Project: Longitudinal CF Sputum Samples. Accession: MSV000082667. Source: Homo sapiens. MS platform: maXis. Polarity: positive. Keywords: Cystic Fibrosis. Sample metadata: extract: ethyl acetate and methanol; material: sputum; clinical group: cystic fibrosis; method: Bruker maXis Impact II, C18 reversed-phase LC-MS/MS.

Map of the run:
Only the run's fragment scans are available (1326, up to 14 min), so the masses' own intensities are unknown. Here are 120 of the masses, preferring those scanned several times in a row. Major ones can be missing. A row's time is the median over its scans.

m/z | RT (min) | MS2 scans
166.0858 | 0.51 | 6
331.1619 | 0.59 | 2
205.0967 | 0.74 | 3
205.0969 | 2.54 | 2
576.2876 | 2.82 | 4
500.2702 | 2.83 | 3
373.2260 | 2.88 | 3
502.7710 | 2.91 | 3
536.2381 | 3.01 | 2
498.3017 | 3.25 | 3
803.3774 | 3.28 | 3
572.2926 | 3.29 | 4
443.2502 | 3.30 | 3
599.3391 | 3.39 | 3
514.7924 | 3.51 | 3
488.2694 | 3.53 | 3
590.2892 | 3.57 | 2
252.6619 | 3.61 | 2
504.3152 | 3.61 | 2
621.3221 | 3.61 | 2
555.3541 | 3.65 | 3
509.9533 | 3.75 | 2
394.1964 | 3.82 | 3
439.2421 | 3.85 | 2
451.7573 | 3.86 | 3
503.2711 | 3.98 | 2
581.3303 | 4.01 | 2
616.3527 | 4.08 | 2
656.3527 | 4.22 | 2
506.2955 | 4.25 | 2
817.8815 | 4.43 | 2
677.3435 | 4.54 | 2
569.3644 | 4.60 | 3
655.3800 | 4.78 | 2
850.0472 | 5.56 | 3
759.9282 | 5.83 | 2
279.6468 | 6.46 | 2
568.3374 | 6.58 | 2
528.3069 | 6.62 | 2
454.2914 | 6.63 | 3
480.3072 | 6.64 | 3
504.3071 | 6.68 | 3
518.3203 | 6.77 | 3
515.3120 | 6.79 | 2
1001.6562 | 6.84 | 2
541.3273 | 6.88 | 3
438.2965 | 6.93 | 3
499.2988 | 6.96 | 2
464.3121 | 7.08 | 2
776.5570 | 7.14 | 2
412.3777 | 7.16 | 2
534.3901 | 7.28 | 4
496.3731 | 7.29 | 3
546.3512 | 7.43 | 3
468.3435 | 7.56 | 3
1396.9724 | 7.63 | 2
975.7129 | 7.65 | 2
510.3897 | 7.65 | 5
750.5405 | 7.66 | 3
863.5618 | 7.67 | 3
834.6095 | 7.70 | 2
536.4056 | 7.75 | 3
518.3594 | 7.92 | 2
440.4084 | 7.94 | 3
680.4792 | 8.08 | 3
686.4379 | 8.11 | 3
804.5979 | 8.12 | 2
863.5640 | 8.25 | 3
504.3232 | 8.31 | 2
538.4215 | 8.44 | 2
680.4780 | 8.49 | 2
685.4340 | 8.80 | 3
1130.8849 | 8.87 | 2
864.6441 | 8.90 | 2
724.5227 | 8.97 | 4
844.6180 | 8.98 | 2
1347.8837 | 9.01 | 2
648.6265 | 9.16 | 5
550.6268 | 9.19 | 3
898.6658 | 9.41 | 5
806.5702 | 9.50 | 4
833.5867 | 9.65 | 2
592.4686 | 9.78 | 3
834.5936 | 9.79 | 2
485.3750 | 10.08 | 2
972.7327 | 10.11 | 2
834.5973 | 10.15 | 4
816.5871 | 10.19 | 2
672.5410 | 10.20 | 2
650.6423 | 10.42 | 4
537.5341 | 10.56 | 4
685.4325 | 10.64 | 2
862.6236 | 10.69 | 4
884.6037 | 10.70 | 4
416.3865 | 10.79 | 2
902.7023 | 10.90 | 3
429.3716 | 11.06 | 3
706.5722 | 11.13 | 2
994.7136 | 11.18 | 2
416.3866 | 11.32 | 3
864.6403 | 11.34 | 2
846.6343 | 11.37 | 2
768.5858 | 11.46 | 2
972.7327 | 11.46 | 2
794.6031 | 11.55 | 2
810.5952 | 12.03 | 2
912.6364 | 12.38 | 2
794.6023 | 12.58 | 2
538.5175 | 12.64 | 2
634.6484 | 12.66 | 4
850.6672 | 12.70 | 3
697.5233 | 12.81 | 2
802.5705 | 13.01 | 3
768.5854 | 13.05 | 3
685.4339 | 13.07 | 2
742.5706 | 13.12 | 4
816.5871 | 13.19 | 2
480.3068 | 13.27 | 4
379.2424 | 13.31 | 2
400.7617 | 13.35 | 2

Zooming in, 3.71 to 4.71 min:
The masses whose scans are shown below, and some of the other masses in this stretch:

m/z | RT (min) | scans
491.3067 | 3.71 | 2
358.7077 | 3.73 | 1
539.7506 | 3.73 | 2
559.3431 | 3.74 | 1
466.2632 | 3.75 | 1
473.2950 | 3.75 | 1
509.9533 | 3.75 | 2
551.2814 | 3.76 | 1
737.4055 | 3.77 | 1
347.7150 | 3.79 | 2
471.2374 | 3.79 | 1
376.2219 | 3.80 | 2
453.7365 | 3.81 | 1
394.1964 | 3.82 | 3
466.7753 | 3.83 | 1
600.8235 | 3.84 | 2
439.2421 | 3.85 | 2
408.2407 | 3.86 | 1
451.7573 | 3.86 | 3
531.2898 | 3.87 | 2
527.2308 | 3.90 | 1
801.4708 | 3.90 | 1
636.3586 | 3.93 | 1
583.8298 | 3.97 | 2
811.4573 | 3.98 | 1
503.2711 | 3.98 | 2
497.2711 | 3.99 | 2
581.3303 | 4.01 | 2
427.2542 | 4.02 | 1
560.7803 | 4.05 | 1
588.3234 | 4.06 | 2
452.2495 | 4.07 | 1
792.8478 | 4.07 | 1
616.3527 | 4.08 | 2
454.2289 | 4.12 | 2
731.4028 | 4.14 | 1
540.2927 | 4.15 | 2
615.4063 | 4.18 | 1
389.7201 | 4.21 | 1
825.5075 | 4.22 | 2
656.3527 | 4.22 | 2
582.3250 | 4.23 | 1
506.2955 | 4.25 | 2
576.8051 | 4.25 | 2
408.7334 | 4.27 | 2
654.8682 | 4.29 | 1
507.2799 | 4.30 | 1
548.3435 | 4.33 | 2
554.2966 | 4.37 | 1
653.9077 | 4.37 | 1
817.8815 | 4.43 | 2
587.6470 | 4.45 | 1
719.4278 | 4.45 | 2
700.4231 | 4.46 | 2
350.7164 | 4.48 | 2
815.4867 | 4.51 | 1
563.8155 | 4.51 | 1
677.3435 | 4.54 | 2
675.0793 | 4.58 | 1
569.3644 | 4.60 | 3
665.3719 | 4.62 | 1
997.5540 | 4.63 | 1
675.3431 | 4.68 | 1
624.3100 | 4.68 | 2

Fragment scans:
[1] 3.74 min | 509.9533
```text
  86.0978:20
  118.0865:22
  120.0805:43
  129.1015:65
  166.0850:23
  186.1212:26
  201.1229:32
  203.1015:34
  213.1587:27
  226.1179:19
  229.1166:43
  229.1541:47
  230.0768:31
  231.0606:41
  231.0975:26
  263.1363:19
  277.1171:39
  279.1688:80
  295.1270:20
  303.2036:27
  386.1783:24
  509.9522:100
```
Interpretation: By mass alone: 120.0805 C8H10N+, 118.0865 C5H12NO2+. Possible markers: 120.0805 (phenylalanine immonium).

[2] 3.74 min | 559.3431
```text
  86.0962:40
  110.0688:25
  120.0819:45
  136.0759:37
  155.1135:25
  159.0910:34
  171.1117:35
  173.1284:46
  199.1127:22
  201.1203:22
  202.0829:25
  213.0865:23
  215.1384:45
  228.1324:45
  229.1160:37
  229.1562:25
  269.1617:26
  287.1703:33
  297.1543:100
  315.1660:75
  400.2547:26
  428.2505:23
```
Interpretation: Tentative composition C25H47N6O8+.
Annotated peaks: 86.0962: C5H12N+ | 136.0759: C8H10NO+ | 159.0910: C10H11N2+ | 171.1117: C8H15N2O2+ | 173.1284: C8H17N2O2+ | 213.0865: C9H13N2O4+ | 215.1384: C10H19N2O3+ | 228.1324: C8H16N6O2+• | 229.1160: C8H15N5O3+• | 229.1562: C14H19N3+• | 287.1703: C12H23N4O4+ | 315.1660: C13H23N4O5+ | 400.2547: C18H34N5O5+

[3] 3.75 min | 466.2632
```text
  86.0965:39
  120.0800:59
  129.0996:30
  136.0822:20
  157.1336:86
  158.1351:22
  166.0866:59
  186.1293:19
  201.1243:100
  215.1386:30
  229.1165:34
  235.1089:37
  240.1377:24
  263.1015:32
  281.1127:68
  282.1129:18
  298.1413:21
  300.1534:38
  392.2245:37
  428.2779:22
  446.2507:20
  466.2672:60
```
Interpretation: By mass alone: 166.0866 C9H12NO2+, 157.1336 C8H17N2O+, 120.0800 C8H10N+, 86.0965 C5H12N+. Possible markers: 120.0800 (phenylalanine immonium), 86.0965 (leucine or isoleucine immonium).

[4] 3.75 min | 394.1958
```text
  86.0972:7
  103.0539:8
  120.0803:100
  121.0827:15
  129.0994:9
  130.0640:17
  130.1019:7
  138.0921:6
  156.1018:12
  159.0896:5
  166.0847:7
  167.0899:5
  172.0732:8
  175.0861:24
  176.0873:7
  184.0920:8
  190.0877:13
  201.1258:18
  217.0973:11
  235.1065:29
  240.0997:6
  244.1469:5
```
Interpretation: [M+H]+ of C19H27N3O6; a weak lead is Asp-Leu-Phe, CC(C)CC(NC(=O)C(N)CC(=O)O)C(=O)NC(Cc1ccccc1)C(=O)O or something close to it.
Annotated peaks: 86.0972: C5H12N+ | 103.0539: C8H7+ | 120.0803: C8H10N+ | 130.0640: C9H8N+ | 156.1018: C8H14NO2+ | 175.0861: C10H11N2O+ | 184.0920: C4H14N3O5+ | 201.1258: C12H15N3+• | 217.0973: C12H13N2O2+ | 235.1065: C12H15N2O3+

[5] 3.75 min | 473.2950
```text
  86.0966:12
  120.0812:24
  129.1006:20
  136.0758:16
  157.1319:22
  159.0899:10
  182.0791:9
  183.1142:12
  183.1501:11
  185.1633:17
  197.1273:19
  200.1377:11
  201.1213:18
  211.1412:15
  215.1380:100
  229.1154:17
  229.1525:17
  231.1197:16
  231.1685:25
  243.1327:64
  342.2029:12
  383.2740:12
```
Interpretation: Ion C22H41N4O7+, likely [M+H]+ of C22H40N4O7; structure open. A better scan would help confirm this.
Annotated peaks: 86.0966: C5H12N+ | 120.0812: C8H10N+ | 136.0758: C8H10NO+ | 197.1273: C10H17N2O2+ | 215.1380: C10H19N2O3+ | 243.1327: C11H19N2O4+

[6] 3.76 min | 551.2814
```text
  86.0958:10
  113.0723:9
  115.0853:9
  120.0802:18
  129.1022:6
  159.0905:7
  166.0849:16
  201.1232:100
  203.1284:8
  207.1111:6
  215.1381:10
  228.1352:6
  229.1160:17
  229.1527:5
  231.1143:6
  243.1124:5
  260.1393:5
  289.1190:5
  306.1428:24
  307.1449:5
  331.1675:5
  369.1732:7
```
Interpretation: Ion C25H39N6O8+, likely [M+H]+ of C25H38N6O8; structure open.
Annotated peaks: 86.0958: C5H12N+ | 120.0802: C8H10N+ | 129.1022: C6H13N2O+ | 159.0905: C10H11N2+ | 166.0849: C9H12NO2+ | 201.1232: C9H17N2O3+ | 215.1381: C10H19N2O3+ | 229.1160: C8H15N5O3+• | 243.1124: C14H15N2O2+ | 260.1393: C14H18N3O2+ | 289.1190: C16H13N6+ | 369.1732: C11H25N6O8+

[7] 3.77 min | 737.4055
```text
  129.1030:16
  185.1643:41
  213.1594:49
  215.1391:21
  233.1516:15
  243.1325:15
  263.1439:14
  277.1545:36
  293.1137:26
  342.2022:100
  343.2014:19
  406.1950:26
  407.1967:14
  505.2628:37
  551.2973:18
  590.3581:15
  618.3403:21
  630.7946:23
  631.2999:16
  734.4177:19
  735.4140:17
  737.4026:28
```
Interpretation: Ion C35H57N6O11+, likely [M+H]+ of C35H56N6O11; structure open.
Annotated peaks: 185.1643: C10H21N2O+ | 213.1594: C11H21N2O2+ | 215.1391: C10H19N2O3+ | 233.1516: C13H19N3O+• | 243.1325: C11H19N2O4+ | 277.1545: C15H21N2O3+ | 342.2022: C16H28N3O5+ | 343.2014: C20H27N2O3+ | 407.1967: C12H31N4O11+ | 590.3581: C33H46N6O4+• | 737.4026: C35H57N6O11+ precursor

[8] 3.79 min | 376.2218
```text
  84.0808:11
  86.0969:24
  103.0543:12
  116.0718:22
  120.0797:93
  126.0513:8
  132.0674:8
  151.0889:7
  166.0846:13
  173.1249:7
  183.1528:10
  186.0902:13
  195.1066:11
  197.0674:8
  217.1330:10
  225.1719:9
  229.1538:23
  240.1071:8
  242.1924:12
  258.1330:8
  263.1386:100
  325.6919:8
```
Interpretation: Tentative composition C20H30N3O4+.
Annotated peaks: 84.0808: C5H10N+ | 86.0969: C5H12N+ | 103.0543: C8H7+ | 120.0797: C8H10N+ | 186.0902: C12H12NO+ | 217.1330: C13H17N2O+ | 229.1538: C11H21N2O3+ | 263.1386: C14H19N2O3+
Chance of each structure for C20H29N3O4 [M+H]+: Leu-Phe-Pro, CC(C)CC(N)C(=O)NC(Cc1ccccc1)C(=O)N1CCCC1C(=O)O (15%) | Ile-Phe-Pro, CCC(C)C(N)C(=O)NC(Cc1ccccc1)C(=O)N1CCCC1C(=O)O (13%) | Phe-Pro-Ile, CCC(C)C(NC(=O)C1CCCN1C(=O)C(N)Cc1ccccc1)C(=O)O (12%) | Leu-Pro-Phe, CC(C)CC(N)C(=O)N1CCCC1C(=O)NC(Cc1ccccc1)C(=O)O (5%) | Ile-Pro-Phe, CCC(C)C(N)C(=O)N1CCCC1C(=O)NC(Cc1ccccc1)C(=O)O (4%) | none of these (51%)

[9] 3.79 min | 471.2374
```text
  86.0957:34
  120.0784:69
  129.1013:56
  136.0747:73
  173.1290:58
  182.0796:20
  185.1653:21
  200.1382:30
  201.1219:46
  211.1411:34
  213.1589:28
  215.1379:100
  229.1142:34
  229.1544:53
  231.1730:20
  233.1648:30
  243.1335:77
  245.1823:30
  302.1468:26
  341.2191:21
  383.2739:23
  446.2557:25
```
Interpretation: By mass alone: 86.0957 C5H12N+. Possible markers: 86.0957 (leucine or isoleucine immonium).

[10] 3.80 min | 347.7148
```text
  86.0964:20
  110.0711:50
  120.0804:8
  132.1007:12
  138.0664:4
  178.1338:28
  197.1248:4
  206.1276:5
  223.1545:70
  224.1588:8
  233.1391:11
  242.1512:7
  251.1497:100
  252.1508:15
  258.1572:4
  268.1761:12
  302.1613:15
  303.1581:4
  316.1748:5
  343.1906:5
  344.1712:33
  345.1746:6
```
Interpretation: By mass alone: 120.0804 C8H10N+, 110.0711 C5H8N3+, 86.0964 C5H12N+. Possible markers: 110.0711 (histidine immonium), 86.0964 (leucine or isoleucine immonium).

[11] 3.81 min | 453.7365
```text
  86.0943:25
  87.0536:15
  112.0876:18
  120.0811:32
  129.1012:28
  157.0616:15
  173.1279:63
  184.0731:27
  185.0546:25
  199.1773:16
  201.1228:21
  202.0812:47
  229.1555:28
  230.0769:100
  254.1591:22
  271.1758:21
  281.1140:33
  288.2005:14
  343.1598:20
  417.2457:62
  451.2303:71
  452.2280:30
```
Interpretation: By mass alone: 120.0811 C8H10N+. Possible markers: 120.0811 (phenylalanine immonium).

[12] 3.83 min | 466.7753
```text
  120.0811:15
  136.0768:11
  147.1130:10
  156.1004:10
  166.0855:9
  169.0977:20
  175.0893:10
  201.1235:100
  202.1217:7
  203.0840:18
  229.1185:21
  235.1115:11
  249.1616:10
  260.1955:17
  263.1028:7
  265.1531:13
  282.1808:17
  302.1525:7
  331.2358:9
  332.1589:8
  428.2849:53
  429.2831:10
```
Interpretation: By mass alone: 120.0811 C8H10N+. Possible markers: 120.0811 (phenylalanine immonium).

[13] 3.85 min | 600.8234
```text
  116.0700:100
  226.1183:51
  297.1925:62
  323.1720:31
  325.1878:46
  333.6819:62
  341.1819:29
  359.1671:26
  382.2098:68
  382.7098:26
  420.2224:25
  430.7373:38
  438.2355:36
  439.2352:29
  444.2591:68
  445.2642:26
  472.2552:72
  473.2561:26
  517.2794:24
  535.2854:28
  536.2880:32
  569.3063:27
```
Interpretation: By mass alone: 116.0700 C5H10NO2+.

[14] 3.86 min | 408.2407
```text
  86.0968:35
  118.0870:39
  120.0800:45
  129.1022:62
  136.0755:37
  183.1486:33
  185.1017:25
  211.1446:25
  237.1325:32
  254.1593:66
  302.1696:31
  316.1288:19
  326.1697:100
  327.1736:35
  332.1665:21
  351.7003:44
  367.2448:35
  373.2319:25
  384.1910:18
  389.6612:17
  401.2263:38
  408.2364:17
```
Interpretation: By mass alone: 136.0755 C8H10NO+, 129.1022 C6H13N2O+, 120.0800 C8H10N+, 86.0968 C5H12N+. Possible markers: 136.0755 (tyrosine immonium), 120.0800 (phenylalanine immonium), 86.0968 (leucine or isoleucine immonium).

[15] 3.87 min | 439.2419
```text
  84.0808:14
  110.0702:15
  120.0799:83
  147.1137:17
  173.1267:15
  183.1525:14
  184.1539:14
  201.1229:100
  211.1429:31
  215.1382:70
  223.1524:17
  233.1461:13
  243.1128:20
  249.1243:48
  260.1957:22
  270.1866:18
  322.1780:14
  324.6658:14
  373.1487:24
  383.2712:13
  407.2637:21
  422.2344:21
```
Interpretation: Tentative composition C22H35N2O7+. A better scan would help confirm this.

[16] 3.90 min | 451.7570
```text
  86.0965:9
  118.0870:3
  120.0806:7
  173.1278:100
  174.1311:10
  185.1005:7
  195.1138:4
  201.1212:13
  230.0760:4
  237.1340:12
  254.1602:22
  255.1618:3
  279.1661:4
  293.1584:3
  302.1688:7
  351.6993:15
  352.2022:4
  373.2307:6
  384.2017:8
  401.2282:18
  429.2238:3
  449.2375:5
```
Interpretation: By mass alone: 120.0806 C8H10N+, 86.0965 C5H12N+.

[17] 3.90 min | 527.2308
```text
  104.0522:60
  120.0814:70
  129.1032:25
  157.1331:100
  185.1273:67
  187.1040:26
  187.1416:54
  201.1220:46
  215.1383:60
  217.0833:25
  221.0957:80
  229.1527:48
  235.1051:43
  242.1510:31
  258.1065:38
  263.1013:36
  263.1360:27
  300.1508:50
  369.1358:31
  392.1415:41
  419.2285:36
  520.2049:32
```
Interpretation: By mass alone: 157.1331 C8H17N2O+.

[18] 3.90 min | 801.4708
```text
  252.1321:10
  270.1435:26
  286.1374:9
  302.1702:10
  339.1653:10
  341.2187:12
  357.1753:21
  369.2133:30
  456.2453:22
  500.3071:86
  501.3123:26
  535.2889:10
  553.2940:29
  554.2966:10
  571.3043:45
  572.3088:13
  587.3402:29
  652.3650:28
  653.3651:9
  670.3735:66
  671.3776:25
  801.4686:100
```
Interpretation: Tentative composition C36H65N8O12+.
Annotated peaks: 252.1321: C10H16N6O2+• | 270.1435: C12H20N3O4+ | 302.1702: C13H24N3O5+ | 456.2453: C20H34N5O7+ | 535.2889: C29H43O9+ | 571.3043: C20H43N8O11+ | 670.3735: C30H52N7O10+ | 801.4686: C36H65N8O12+ precursor

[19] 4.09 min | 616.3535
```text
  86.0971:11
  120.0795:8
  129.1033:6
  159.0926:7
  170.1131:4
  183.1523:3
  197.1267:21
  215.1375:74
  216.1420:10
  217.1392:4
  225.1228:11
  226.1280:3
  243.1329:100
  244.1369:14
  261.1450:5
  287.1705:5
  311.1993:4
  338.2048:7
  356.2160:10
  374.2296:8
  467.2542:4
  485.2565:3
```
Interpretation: Ion C28H50N5O10+, likely [M+H]+ of C28H49N5O10; structure open.
Annotated peaks: 86.0971: C5H12N+ | 120.0795: C8H10N+ | 197.1267: C8H15N5O+• | 225.1228: C11H17N2O3+ | 243.1329: C11H19N2O4+ | 261.1450: C11H21N2O5+ | 287.1705: C12H23N4O4+ | 356.2160: C17H30N3O5+

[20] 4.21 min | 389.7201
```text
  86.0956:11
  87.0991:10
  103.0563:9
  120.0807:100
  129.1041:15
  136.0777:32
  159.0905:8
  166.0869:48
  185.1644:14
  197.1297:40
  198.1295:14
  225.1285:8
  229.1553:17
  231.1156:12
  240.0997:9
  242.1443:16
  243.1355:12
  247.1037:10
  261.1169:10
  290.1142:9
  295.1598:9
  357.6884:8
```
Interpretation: By mass alone: 120.0807 C8H10N+, 86.0956 C5H12N+. Possible markers: 120.0807 (phenylalanine immonium).

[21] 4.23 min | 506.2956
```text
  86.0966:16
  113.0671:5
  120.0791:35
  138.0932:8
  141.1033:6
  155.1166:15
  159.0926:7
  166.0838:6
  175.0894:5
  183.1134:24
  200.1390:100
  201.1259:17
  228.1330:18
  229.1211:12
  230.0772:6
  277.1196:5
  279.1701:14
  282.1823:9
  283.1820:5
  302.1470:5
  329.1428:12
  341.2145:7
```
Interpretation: Ion C25H40N5O6+, likely [M+H]+ of C25H39N5O6; structure open.
Annotated peaks: 86.0966: C5H12N+ | 200.1390: C9H18N3O2+ | 228.1330: C10H18N3O3+ | 229.1211: C15H17O2+ | 230.0772: C8H12N3O5+ | 279.1701: C15H23N2O3+

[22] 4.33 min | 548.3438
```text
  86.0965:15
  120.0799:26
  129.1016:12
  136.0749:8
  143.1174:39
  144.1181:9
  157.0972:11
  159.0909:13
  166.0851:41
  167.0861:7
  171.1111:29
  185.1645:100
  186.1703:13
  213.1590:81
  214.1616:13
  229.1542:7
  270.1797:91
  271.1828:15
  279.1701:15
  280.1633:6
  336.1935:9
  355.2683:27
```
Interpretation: Ion C28H46N5O6+, likely [M+H]+ of C28H45N5O6; structure open.
Annotated peaks: 86.0965: C5H12N+ | 120.0799: C8H10N+ | 129.1016: C6H13N2O+ | 136.0749: C8H10NO+ | 143.1174: C7H15N2O+ | 157.0972: C7H13N2O2+ | 159.0909: C10H11N2+ | 166.0851: C9H12NO2+ | 185.1645: C10H21N2O+ | 213.1590: C11H21N2O2+ | 229.1542: C11H21N2O3+ | 270.1797: C13H24N3O3+ | 279.1701: C15H23N2O3+ | 355.2683: C18H35N4O3+

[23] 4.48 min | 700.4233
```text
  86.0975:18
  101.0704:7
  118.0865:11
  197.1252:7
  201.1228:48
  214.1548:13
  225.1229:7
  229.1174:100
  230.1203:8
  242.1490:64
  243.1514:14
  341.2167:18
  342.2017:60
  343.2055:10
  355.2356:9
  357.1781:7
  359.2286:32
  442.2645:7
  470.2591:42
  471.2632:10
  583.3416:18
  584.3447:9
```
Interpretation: The ion is C32H58N7O10+.
Annotated peaks: 101.0704: C4H9N2O+ | 118.0865: C5H12NO2+ | 201.1228: C9H17N2O3+ | 214.1548: C10H20N3O2+ | 225.1229: C11H17N2O3+ | 229.1174: C10H17N2O4+ | 242.1490: C11H20N3O3+ | 359.2286: C16H31N4O5+ | 470.2591: C21H36N5O7+ | 583.3416: C27H47N6O8+

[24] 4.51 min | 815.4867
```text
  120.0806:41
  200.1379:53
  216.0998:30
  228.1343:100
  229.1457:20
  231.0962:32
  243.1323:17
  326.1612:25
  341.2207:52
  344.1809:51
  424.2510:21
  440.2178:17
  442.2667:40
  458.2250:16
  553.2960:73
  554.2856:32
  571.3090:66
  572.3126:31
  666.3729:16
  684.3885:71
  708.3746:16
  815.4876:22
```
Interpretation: Tentative composition C37H67N8O12+.
Annotated peaks: 120.0806: C8H10N+ | 216.0998: C11H12N4O+• | 228.1343: C10H18N3O3+ | 229.1457: C15H19NO+• | 231.0962: C9H15N2O5+ | 326.1612: C17H20N5O2+ | 341.2207: C21H29N2O2+ | 424.2510: C15H34N7O7+ | 684.3885: C31H54N7O10+ | 815.4876: C37H67N8O12+ precursor

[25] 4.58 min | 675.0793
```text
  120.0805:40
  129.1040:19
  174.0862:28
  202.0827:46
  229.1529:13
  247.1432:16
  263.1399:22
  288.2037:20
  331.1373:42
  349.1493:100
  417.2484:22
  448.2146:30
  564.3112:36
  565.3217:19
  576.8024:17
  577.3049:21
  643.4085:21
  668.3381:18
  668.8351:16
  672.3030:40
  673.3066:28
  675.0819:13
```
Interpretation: By mass alone: 174.0862 C6H12N3O3+, 120.0805 C8H10N+. Possible markers: 120.0805 (phenylalanine immonium).

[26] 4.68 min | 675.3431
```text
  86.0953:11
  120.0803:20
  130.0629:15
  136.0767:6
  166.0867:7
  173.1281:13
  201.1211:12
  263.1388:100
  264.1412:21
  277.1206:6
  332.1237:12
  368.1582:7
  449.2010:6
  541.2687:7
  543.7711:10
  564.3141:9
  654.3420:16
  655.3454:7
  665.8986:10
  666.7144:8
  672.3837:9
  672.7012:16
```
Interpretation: By mass alone: 173.1281 C8H17N2O2+, 120.0803 C8H10N+. Possible markers: 120.0803 (phenylalanine immonium).

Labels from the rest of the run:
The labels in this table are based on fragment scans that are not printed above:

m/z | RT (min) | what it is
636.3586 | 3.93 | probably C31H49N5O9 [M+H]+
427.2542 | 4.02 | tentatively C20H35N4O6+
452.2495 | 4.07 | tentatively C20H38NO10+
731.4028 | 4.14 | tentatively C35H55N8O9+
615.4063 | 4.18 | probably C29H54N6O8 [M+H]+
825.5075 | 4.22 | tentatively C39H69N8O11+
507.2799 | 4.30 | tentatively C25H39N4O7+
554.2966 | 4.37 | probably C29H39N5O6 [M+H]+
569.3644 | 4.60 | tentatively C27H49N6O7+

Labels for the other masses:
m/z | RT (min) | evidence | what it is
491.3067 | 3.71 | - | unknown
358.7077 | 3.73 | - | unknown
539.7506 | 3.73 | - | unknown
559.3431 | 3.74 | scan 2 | tentatively C25H47N6O8+
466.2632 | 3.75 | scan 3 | unknown
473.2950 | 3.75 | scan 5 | probably C22H40N4O7 [M+H]+
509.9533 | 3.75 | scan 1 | unknown
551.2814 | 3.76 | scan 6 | probably C25H38N6O8 [M+H]+
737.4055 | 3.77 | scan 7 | probably C35H56N6O11 [M+H]+
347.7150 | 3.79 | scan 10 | unknown
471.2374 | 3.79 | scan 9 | unknown
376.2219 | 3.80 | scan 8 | tentatively C20H30N3O4+
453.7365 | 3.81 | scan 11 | unknown
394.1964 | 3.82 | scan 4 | tentatively Asp-Leu-Phe or an isomer, C19H27N3O6 [M+H]+
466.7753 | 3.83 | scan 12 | unknown
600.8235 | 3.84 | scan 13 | unknown
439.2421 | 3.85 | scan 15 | tentatively C22H35N2O7+
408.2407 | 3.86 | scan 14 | unknown
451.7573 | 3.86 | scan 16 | unknown
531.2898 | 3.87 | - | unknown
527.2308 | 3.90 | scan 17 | unknown
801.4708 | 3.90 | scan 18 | tentatively C36H65N8O12+
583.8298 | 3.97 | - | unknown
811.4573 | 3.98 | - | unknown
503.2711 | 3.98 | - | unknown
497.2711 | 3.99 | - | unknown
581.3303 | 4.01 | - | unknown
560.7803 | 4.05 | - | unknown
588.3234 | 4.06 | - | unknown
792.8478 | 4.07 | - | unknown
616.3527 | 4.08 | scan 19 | probably C28H49N5O10 [M+H]+
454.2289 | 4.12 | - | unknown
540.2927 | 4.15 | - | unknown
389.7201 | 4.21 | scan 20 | unknown
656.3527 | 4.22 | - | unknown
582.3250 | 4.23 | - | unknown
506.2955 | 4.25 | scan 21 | probably C25H39N5O6 [M+H]+
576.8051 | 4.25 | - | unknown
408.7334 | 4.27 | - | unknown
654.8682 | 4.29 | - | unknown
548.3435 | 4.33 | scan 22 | probably C28H45N5O6 [M+H]+
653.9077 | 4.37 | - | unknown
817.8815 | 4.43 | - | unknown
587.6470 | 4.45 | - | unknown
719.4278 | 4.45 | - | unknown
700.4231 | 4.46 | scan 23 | C32H58N7O10+
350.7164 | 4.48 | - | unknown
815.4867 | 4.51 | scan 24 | tentatively C37H67N8O12+
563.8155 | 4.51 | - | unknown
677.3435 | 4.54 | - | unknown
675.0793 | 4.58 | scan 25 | unknown
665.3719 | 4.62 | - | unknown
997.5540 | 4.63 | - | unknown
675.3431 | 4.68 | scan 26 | unknown
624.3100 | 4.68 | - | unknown